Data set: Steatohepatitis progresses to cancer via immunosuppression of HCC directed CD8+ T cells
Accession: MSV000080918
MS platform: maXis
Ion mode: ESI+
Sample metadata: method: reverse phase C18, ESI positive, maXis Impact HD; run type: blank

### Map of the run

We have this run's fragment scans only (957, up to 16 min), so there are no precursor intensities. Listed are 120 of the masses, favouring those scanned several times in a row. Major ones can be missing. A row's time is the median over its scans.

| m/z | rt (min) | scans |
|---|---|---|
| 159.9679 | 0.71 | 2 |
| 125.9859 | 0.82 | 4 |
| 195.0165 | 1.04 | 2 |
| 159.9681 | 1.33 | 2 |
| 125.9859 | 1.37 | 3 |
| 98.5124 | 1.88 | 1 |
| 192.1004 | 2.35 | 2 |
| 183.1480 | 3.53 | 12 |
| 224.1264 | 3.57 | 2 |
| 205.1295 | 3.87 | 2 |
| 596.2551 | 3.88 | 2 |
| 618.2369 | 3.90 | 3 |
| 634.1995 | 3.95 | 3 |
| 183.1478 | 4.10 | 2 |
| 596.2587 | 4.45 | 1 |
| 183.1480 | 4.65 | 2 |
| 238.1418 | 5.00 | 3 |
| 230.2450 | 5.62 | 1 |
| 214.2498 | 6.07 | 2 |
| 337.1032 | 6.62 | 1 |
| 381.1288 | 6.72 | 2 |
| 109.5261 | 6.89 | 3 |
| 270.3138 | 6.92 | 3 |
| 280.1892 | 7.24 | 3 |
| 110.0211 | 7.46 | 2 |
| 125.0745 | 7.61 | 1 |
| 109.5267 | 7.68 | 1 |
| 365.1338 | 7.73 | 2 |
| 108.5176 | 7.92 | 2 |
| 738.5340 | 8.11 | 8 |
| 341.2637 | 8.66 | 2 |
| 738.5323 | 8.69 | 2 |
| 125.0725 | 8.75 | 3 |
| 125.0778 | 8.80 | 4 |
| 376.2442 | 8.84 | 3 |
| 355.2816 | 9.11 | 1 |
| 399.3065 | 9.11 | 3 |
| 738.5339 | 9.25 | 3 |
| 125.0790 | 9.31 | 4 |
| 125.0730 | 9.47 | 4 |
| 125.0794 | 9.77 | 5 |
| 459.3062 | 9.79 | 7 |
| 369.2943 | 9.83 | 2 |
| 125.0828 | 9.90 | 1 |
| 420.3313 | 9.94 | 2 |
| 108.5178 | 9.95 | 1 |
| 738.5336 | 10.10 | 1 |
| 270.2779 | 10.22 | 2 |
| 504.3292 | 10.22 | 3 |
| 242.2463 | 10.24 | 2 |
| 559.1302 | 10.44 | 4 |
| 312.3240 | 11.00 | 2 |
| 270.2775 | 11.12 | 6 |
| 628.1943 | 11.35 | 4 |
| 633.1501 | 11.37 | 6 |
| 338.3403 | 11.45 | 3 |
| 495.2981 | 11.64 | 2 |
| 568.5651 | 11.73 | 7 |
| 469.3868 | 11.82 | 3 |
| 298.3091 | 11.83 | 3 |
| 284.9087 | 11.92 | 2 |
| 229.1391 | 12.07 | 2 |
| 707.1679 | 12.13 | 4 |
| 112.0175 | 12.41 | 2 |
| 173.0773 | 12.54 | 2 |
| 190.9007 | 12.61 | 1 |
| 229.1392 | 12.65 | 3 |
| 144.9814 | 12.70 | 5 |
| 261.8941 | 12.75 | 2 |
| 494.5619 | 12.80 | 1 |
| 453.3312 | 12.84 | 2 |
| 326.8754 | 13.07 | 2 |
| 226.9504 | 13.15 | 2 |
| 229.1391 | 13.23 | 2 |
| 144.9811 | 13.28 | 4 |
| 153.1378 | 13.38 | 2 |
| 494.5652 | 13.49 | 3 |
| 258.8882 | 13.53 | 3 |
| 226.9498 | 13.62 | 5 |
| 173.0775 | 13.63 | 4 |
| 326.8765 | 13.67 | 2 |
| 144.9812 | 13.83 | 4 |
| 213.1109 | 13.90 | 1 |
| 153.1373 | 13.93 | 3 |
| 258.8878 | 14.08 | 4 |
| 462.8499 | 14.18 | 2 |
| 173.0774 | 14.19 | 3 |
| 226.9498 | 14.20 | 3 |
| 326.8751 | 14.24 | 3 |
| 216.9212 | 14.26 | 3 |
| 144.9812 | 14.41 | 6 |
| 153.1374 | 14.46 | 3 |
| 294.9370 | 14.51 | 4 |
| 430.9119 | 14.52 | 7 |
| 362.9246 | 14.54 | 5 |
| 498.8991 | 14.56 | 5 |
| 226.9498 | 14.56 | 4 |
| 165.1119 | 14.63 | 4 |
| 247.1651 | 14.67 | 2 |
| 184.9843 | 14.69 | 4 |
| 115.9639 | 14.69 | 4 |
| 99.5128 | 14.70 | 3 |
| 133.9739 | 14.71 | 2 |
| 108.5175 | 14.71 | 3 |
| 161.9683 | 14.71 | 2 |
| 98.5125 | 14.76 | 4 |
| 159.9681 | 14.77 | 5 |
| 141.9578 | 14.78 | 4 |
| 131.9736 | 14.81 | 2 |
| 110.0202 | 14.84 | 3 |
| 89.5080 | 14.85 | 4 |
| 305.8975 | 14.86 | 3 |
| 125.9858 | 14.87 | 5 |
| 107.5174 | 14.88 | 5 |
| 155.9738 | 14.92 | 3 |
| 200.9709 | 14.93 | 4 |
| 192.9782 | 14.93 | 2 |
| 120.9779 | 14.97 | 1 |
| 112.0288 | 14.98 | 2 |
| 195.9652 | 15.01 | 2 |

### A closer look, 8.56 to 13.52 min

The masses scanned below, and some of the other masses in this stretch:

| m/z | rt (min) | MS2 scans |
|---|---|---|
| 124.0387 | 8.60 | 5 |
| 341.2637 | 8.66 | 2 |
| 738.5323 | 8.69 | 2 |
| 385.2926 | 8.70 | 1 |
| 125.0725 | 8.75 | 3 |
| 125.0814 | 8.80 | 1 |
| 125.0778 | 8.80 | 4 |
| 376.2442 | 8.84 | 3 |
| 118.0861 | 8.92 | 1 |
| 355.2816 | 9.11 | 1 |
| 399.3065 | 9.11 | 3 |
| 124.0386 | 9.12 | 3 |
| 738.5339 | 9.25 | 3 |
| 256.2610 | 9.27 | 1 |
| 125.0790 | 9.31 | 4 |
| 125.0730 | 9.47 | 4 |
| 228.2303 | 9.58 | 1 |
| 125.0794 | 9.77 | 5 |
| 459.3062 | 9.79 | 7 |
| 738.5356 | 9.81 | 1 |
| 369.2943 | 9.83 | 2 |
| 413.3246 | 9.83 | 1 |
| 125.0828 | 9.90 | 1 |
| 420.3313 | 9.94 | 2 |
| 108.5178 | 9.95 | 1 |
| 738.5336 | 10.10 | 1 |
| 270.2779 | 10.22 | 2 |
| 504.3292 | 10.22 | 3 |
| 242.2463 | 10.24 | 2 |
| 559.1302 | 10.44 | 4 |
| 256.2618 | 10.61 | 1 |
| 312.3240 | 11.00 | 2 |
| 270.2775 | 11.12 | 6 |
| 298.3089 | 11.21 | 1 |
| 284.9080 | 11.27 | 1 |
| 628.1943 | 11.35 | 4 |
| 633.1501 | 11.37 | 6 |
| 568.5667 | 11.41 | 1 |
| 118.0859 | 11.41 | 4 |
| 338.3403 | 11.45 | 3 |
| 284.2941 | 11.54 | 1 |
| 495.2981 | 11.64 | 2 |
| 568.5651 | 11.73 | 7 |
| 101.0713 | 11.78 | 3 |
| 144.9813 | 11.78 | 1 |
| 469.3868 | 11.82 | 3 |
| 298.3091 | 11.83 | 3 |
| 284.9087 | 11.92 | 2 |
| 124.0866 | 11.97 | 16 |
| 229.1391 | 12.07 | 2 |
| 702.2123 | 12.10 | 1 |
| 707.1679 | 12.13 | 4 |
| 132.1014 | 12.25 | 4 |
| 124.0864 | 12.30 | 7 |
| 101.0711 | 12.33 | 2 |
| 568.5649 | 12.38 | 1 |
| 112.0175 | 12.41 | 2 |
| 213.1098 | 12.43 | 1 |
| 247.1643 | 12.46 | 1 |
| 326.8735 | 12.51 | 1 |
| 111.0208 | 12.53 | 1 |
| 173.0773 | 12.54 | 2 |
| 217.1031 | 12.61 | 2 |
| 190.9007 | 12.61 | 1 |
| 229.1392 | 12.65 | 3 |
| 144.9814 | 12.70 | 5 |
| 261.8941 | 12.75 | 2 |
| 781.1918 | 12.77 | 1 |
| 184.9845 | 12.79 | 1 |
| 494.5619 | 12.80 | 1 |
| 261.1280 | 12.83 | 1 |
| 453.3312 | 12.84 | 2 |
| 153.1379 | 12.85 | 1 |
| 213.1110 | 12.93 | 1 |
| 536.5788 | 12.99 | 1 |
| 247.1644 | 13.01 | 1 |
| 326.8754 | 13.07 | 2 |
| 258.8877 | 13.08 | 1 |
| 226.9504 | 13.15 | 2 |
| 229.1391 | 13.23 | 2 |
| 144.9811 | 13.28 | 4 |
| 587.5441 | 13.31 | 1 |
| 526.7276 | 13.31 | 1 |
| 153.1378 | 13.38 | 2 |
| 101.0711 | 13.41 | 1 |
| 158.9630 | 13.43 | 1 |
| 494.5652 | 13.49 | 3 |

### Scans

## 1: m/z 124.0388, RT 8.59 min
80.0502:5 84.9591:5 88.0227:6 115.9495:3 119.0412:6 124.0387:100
Ion formula probably C6H6NO2+.

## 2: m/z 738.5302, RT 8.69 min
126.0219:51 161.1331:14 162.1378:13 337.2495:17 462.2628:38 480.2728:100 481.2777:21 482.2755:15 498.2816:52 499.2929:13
No annotation.

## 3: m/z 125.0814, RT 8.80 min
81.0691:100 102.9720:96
Ion formula probably C5H9N4+. This scan alone may not settle the call.

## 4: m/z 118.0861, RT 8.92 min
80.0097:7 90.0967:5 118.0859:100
The ion is C5H12NO2+. This scan alone may not settle the call.

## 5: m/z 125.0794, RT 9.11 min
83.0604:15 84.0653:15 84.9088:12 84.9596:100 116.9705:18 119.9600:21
Reads as inorganic or metal-containing ion. This scan alone may not settle the call.

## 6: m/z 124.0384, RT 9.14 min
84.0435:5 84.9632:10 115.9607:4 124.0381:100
The ion is C6H6NO2+. This scan alone may not settle the call.

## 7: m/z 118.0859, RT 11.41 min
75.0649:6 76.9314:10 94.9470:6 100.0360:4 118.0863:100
Ion formula probably C5H12NO2+.

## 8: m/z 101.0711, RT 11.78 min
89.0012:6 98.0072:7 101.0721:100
The ion is C4H9N2O+. This scan alone may not settle the call.

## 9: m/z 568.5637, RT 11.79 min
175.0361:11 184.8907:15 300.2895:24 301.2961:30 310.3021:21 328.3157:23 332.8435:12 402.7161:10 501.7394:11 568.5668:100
Ion formula probably C36H74NO3+. This scan alone may not settle the call.

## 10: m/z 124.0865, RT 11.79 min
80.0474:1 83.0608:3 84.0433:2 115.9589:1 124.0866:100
The ion is C6H10N3+.

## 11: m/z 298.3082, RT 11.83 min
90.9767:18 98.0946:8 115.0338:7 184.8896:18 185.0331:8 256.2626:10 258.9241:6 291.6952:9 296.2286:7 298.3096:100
Ion formula probably C19H40NO+. This scan alone may not settle the call.

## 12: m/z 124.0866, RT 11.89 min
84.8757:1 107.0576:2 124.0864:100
The ion is C6H10N3+. This scan alone may not settle the call.

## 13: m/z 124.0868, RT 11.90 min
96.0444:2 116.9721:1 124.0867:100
The ion is C6H10N3+. This scan alone may not settle the call.

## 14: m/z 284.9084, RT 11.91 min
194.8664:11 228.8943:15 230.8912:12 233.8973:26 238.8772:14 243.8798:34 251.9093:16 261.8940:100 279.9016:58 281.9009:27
Reads as inorganic or metal-containing ion. This scan alone may not settle the call.

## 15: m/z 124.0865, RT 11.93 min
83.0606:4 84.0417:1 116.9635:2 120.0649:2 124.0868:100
Ion formula probably C6H10N3+.
Peak formulas, by exact mass: 124.0868: C6H10N3+ (precursor); 83.0606: C4H7N2+ loss of C2H3N

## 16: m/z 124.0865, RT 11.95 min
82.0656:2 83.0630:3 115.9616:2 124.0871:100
Ion formula probably C6H10N3+.

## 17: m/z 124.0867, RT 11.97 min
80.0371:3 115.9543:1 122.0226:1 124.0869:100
Ion C6H10N3+, likely [M+H]+ of C6H9N3; structure open.
Candidates for C6H9N3 [M+H]+, with the chance of each: 0.14 Ampyzine, CN(C)c1cnccn1; 0.86 none of these

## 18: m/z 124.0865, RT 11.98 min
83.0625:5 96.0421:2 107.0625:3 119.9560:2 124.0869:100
Ion formula probably C6H10N3+.

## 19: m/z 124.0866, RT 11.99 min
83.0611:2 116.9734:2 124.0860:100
The ion is C6H10N3+. This scan alone may not settle the call.
Peak formulas, by exact mass: 124.0860: C6H10N3+ (precursor); 83.0611: C4H7N2+ loss of C2H3N

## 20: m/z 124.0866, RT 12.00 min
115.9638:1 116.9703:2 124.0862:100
Ion formula probably C6H10N3+. This scan alone may not settle the call.

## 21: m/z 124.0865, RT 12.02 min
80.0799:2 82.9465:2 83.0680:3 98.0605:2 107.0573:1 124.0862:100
The ion is C6H10N3+. This scan alone may not settle the call.

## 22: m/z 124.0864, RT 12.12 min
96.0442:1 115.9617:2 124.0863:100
Ion formula probably C6H10N3+. This scan alone may not settle the call.

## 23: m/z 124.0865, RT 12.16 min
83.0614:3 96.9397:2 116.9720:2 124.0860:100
Ion formula probably C6H10N3+.

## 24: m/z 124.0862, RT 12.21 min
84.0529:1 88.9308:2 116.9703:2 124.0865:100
The ion is C6H10N3+. This scan alone may not settle the call.

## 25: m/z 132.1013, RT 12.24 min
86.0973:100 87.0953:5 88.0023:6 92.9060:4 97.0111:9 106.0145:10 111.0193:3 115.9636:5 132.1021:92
[M+H]+ of C6H13NO2; a weak lead is Leucine, CC(C)CC(N)C(=O)O or something close to it. Likely class: Carboxylic acids and derivatives.
Peak formulas, by exact mass: 132.1021: C6H14NO2+ (precursor); 86.0973: C5H12N+ loss of CH2O2

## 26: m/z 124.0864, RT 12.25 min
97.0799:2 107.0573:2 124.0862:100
The ion is C6H10N3+. This scan alone may not settle the call.

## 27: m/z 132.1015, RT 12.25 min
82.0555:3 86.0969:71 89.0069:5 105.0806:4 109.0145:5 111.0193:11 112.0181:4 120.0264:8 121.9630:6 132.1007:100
Ion C6H14NO2+, likely [M+H]+ of C6H13NO2; structure open. Likely class: Carboxylic acids and derivatives. This scan alone may not settle the call.
Peak formulas, by exact mass: 132.1007: C6H14NO2+ (precursor); 86.0969: C5H12N+ loss of CH2O2
Candidates for C6H13NO2 [M+H]+, with the chance of each: 0.16 Leucine, CC(C)CC(N)C(=O)O; 0.03 Isoleucine, CCC(C)C(N)C(=O)O; 0.81 none of these

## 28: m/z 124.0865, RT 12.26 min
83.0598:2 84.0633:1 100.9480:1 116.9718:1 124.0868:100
Ion formula probably C6H10N3+.

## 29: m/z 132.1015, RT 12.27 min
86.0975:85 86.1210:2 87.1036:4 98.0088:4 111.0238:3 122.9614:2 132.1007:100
[M+H]+ of C6H13NO2; a weak lead is Leucine, CC(C)CC(N)C(=O)O or something close to it. Likely class: Carboxylic acids and derivatives.
Peak formulas, by exact mass: 132.1007: C6H14NO2+ (precursor); 86.0975: C5H12N+ loss of CH2O2

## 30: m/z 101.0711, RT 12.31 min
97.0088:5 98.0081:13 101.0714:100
Ion formula probably C4H9N2O+.

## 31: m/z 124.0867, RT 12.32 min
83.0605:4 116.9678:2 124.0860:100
The ion is C6H10N3+. This scan alone may not settle the call.
Peak formulas, by exact mass: 124.0860: C6H10N3+ (precursor); 83.0605: C4H7N2+ loss of C2H3N

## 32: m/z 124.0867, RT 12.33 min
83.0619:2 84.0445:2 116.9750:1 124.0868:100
Ion formula probably C6H10N3+.

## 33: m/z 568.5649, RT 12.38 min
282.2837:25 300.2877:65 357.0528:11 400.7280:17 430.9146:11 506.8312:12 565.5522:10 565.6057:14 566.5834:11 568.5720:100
Ion formula probably C36H74NO3+.

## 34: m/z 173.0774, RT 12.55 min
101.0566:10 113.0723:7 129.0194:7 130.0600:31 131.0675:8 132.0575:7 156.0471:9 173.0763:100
Losses from the precursor: C2H2O to 131.0675. By mass alone: 113.0723 C5H9N2O+.

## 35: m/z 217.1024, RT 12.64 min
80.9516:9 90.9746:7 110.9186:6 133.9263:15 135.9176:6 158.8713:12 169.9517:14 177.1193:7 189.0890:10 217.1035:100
Reads as inorganic or metal-containing ion. This scan alone may not settle the call.

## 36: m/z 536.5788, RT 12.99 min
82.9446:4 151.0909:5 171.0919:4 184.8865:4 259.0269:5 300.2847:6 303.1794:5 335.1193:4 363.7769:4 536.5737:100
Ion formula probably C36H74NO+. This scan alone may not settle the call.

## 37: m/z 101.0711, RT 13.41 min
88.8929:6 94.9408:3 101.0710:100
Ion formula probably C4H9N2O+. This scan alone may not settle the call.

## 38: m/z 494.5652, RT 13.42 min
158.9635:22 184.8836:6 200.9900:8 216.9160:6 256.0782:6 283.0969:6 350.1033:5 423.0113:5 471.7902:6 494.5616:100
Ion formula probably C34H72N+. This scan alone may not settle the call.

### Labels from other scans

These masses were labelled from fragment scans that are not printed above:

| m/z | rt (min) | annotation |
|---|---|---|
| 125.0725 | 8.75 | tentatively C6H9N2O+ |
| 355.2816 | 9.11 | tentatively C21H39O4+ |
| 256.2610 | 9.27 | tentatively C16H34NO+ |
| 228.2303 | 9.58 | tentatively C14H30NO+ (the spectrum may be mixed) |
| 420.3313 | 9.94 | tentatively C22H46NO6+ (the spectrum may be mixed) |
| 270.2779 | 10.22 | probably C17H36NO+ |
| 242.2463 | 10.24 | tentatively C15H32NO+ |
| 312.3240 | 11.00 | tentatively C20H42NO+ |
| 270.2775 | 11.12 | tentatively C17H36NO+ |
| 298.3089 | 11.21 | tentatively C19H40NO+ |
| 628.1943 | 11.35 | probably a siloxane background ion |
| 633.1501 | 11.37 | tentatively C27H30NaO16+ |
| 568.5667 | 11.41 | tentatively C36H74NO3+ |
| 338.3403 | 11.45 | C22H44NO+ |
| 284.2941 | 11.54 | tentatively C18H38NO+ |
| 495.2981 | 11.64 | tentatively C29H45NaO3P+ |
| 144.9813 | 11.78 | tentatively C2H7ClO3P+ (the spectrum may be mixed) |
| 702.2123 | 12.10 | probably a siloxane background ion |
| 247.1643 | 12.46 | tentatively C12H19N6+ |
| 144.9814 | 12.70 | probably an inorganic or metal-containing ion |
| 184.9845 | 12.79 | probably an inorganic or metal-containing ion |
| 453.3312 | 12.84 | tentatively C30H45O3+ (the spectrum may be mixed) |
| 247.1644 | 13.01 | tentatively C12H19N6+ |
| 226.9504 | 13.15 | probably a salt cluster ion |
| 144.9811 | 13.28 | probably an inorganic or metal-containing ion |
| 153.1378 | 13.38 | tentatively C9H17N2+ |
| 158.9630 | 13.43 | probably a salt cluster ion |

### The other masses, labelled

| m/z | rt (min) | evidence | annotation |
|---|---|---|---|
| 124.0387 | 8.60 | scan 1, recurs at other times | tentatively C6H6NO2+ (perhaps background, or a peak's tail) |
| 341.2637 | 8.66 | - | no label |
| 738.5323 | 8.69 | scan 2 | no label |
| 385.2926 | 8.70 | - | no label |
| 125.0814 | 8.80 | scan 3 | tentatively C5H9N4+ |
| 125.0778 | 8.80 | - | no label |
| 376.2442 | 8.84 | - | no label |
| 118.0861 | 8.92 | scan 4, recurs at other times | probably C5H12NO2+ (perhaps background, or a peak's tail) |
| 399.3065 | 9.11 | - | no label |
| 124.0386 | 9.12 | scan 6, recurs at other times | probably C6H6NO2+ (perhaps background, or a peak's tail) |
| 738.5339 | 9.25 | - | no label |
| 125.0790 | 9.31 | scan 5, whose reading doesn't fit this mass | no label |
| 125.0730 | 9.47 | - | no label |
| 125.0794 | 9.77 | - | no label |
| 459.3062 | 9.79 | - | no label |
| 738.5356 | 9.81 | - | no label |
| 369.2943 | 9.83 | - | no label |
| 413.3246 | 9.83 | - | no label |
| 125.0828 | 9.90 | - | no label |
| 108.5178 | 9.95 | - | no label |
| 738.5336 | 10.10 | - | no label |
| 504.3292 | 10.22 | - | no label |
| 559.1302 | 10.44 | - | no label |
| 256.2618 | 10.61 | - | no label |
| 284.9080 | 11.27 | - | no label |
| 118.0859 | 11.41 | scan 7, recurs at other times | tentatively C5H12NO2+ (perhaps background, or a peak's tail) |
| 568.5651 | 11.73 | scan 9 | tentatively C36H74NO3+ |
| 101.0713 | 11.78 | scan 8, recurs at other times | probably C4H9N2O+ (perhaps background, or a peak's tail) |
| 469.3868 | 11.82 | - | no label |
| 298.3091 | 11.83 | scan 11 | tentatively C19H40NO+ |
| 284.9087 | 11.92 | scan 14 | probably an inorganic or metal-containing ion |
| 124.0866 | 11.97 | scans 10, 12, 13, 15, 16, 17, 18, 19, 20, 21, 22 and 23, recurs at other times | probably C6H9N3 [M+H]+ (perhaps background, or a peak's tail) |
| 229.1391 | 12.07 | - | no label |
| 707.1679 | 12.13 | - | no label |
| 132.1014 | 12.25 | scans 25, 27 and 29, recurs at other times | tentatively Leucine or an isomer, C6H13NO2 [M+H]+ (perhaps background, or a peak's tail) |
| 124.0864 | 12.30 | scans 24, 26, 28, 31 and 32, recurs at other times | probably C6H10N3+ (perhaps background, or a peak's tail) |
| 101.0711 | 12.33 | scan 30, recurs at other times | tentatively C4H9N2O+ (perhaps background, or a peak's tail) |
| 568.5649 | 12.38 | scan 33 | tentatively C36H74NO3+ |
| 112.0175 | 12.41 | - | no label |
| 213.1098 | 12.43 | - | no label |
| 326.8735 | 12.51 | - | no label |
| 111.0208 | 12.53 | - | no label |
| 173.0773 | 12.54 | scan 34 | no label |
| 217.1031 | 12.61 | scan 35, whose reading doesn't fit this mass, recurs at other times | no label (perhaps background, or a peak's tail) |
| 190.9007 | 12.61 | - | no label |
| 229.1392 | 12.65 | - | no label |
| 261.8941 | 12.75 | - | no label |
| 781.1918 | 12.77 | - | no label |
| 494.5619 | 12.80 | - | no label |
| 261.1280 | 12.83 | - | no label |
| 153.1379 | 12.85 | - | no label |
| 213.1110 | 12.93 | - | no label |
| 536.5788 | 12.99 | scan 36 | tentatively C36H74NO+ |
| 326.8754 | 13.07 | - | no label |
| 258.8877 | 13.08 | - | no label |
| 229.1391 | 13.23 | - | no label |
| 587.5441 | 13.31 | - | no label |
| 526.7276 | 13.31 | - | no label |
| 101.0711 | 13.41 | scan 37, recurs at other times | tentatively C4H9N2O+ (perhaps background, or a peak's tail) |
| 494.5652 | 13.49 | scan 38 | tentatively C34H72N+ |